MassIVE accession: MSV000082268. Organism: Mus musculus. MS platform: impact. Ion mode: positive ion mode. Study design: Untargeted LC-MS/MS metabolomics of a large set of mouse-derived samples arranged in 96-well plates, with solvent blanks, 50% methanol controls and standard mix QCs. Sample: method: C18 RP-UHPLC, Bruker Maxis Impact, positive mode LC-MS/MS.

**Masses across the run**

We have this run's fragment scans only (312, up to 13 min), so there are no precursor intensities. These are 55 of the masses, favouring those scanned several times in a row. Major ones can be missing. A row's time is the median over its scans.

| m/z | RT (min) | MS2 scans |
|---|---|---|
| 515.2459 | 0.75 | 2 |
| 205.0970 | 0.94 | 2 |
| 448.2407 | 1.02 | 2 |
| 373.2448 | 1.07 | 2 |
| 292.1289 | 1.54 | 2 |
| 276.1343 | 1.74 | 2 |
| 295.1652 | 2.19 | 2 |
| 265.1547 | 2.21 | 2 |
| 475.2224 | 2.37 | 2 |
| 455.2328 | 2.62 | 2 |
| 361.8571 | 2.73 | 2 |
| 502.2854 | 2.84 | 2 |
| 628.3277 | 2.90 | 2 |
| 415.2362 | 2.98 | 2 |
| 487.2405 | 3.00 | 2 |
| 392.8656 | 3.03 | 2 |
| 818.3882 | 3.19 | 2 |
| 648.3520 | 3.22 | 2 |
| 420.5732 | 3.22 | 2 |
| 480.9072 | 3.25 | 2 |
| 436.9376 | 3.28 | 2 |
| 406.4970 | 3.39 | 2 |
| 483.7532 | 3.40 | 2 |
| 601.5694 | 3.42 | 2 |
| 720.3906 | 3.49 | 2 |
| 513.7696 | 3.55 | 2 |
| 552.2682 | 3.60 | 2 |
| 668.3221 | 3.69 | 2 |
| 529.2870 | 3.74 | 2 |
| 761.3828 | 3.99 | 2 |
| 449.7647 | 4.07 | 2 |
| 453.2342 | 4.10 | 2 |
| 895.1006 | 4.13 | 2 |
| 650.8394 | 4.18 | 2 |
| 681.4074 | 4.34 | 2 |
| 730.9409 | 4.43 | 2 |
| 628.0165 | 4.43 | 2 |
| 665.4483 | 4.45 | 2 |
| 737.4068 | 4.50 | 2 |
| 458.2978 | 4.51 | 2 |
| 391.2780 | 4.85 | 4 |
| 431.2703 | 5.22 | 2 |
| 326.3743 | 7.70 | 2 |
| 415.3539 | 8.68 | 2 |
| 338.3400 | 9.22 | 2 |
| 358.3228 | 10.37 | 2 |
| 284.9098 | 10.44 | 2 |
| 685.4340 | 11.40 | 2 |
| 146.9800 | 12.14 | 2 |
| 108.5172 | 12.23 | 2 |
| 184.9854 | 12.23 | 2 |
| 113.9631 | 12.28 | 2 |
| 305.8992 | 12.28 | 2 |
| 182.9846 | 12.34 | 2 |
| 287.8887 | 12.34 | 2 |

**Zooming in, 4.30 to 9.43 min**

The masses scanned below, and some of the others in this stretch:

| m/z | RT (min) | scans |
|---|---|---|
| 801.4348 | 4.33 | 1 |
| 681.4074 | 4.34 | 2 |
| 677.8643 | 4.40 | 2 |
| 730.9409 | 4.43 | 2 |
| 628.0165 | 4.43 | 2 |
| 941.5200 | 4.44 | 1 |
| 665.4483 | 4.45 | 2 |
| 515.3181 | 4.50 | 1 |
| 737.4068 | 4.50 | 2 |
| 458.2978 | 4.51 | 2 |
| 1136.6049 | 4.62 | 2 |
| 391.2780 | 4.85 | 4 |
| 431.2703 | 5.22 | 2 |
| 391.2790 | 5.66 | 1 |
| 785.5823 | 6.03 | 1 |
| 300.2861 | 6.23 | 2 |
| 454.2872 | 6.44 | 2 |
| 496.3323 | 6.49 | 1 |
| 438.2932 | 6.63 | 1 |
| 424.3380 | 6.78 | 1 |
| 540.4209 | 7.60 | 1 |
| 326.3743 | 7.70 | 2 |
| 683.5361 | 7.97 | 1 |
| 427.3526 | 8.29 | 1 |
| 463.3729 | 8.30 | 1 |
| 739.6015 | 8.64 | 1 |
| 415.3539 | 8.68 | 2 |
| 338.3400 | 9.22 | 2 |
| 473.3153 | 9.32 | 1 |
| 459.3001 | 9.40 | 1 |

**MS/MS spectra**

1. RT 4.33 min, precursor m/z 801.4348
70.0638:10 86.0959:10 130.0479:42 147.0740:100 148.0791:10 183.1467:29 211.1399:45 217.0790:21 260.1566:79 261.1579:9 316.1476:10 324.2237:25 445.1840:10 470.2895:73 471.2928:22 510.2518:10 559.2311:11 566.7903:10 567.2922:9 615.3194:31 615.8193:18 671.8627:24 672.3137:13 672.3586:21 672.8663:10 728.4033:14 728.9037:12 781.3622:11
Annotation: Fragments with one fitting formula: 86.0959 C5H12N+, 70.0638 C4H8N+.

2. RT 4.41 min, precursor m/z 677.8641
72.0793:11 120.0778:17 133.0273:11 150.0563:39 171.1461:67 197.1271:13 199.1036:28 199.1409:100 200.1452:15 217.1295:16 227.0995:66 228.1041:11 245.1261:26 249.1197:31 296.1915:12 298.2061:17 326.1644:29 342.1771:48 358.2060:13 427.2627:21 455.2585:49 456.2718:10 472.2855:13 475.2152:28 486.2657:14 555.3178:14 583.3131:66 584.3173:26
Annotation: Fragments with one fitting formula: 72.0793 C4H10N+.

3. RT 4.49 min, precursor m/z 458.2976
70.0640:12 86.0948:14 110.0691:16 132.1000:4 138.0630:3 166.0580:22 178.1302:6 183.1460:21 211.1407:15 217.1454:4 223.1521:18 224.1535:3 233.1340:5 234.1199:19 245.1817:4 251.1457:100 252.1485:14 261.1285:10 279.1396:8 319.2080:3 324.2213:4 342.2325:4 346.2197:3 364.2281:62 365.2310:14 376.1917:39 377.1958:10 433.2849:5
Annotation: Fragments with one fitting formula: 86.0948 C5H12N+, 70.0640 C4H8N+.

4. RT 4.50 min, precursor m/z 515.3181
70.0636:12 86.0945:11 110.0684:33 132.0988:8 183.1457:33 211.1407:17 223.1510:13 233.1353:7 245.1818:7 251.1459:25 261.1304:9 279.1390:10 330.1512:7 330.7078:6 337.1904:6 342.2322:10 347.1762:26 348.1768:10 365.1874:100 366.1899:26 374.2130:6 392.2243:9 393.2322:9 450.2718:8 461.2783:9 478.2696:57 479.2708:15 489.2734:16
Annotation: Best ion formula, uncertain: C23H43N6O7+. The call may need more than this one scan. Confidence 0.72.
Peak assignments:
- 70.0636: C4H8N+
- 211.1407: C6H19N4O4+
- 223.1510: C6H19N6O3+
- 233.1353: C7H17N6O3+
- 279.1390: C8H19N6O5+
- 337.1904: C21H25N2O2+
- 342.2322: C12H32N5O6+ (C11H11NO lost)
- 347.1762: C13H25N5O6+•
- 374.2130: C18H32NO7+ (C5H11N5 lost)
- 393.2322: C16H33N4O7+ (C7H10N2 lost)
- 450.2718: C22H36N5O5+

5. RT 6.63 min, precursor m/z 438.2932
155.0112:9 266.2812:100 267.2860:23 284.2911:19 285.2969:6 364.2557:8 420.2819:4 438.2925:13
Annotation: Candidate ion formulas, none certain: C23H40N3O5+ 0.09.

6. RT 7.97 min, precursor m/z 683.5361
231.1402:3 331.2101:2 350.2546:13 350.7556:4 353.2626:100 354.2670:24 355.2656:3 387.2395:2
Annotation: The ion is C38H76NaO8+. Confidence 0.99.
Peak assignments:
- 353.2626: C19H38NaO4+

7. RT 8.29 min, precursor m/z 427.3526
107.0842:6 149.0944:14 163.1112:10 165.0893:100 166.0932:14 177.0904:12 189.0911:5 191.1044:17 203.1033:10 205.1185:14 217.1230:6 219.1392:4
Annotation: Candidate ion formulas, none certain: C24H47N2O4+ 0.80. The first would be C24H46N2O4 as [M+H]+. Assuming C24H47N2O4+: peaks explained: 217.1230 C14H17O2+, 205.1185 C8H17N2O4+, 191.1044 C12H15O2+, 189.0911 C12H13O2+, 177.0904 C11H13O2+, 165.0893 C10H13O2+, 163.1112 C11H15O+, 149.0944 C10H13O+, 107.0842 C8H11+.

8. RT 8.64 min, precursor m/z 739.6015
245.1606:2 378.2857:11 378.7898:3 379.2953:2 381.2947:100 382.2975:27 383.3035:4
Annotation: The ion is C42H84NaO8+. Confidence 0.97.
Peak assignments:
- 381.2947: C21H42NaO4+

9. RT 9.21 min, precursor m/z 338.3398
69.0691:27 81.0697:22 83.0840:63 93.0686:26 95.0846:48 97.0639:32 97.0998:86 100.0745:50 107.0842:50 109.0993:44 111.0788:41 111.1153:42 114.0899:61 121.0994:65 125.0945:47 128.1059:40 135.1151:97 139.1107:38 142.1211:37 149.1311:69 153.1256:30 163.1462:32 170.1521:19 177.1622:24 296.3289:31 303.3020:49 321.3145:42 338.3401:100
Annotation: Best ion formula, uncertain: C22H44NO+. Confidence 0.80.
Peak assignments:
- 69.0691: C5H9+
- 81.0697: C6H9+
- 83.0840: C6H11+
- 93.0686: C7H9+
- 95.0846: C7H11+
- 97.0639: C6H9O+
- 97.0998: C7H13+
- 100.0745: C5H10NO+
- 107.0842: C8H11+
- 111.0788: C7H11O+
- 111.1153: C8H15+
- 114.0899: C6H12NO+
- 121.0994: C9H13+
- 125.0945: C8H13O+
- 128.1059: C7H14NO+
- 135.1151: C10H15+
- 139.1107: C9H15O+ (C13H29N lost)
- 142.1211: C8H16NO+ (C14H28 lost)
- 149.1311: C11H17+
- 153.1256: C10H17O+ (C12H27N lost)
- 163.1462: C12H19+
- 170.1521: C10H20NO+ (C12H24 lost)
- 177.1622: C13H21+
- 296.3289: C20H42N+ (C2H2O lost)
- 303.3020: C22H39+ (H2O + NH3 lost)
- 321.3145: C22H41O+ (NH3 lost)
- 338.3401: C22H44NO+ precursor

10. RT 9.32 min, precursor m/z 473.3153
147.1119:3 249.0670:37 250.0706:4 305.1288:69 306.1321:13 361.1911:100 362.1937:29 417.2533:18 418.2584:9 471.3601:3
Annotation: Likely formula C29H45O3P ([M+H]+, ion C29H46O3P+). Confidence 0.94. Likely class: Benzene and substituted derivatives.
Ranked candidates for C29H45O3P [M+H]+:
- CC(C)(C)c1ccc(OP(C)(=O)Oc2ccc(C(C)(C)C)cc2C(C)(C)C)c(C(C)(C)C)c1 (0.25)
- bis(2,4-ditert-butylphenyl) methyl phosphite, COP(Oc1ccc(C(C)(C)C)cc1C(C)(C)C)Oc1ccc(C(C)(C)C)cc1C(C)(C)C (0.14)
- Cc1cc(C(C)(C)C)c(OP(O)Oc2ccc(C(C)(C)C)cc2C(C)(C)C)c(C(C)(C)C)c1 (0.11)
- something else (0.50)
Peak assignments:
- 305.1288: C17H22O3P+ (C12H24 lost)
- 361.1911: C21H30O3P+ (C8H16 lost)
- 417.2533: C25H38O3P+ (C4H8 lost)

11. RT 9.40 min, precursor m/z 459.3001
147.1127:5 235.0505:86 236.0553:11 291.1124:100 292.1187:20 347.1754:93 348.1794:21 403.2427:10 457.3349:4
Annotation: Likely formula C28H43O3P ([M+H]+, ion C28H44O3P+). Confidence 0.91. Likely class: Benzene and substituted derivatives.
Ranked candidates for C28H43O3P [M+H]+:
- bis(2,4-ditert-butylphenyl) hydrogen phosphite, CC(C)(C)c1ccc(OP(O)Oc2ccc(C(C)(C)C)cc2C(C)(C)C)c(C(C)(C)C)c1 (0.49)
- bis(3,5-ditert-butylphenyl) hydrogen phosphite, CC(C)(C)c1cc(OP(O)Oc2cc(C(C)(C)C)cc(C(C)(C)C)c2)cc(C(C)(C)C)c1 (0.03)
- bis(3,4-ditert-butylphenyl) hydrogen phosphite, CC(C)(C)c1ccc(OP(O)Oc2ccc(C(C)(C)C)c(C(C)(C)C)c2)cc1C(C)(C)C (0.03)
- something else (0.45)
Peak assignments:
- 235.0505: C12H12O3P+
- 291.1124: C16H20O3P+ (C12H24 lost)
- 347.1754: C20H28O3P+ (C8H16 lost)

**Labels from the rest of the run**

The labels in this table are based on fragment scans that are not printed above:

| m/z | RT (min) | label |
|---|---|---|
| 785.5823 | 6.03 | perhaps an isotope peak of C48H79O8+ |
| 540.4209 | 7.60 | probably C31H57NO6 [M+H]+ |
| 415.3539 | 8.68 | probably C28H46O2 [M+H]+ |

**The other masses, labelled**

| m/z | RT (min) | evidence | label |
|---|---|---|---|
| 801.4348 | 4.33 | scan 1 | unknown |
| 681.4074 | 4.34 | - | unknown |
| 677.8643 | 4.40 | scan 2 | unknown |
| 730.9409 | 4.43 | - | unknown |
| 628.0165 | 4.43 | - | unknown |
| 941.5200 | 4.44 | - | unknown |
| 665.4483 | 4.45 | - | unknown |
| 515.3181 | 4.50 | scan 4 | tentatively C23H43N6O7+ |
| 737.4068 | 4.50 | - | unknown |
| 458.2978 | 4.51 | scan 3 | unknown |
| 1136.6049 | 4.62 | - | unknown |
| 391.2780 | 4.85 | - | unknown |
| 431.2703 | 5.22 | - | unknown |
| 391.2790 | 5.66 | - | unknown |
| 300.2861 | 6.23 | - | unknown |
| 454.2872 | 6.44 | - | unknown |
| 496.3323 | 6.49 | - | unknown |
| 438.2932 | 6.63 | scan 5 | unknown |
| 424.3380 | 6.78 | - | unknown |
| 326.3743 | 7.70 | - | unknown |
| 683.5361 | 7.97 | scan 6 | C38H76NaO8+ |
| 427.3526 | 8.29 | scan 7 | unknown |
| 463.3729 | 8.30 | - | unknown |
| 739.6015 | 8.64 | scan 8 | C42H84NaO8+ |
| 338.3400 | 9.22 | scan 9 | tentatively C22H44NO+ |
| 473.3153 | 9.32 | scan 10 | probably C29H45O3P [M+H]+ |
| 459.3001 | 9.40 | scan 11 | probably C28H43O3P [M+H]+ |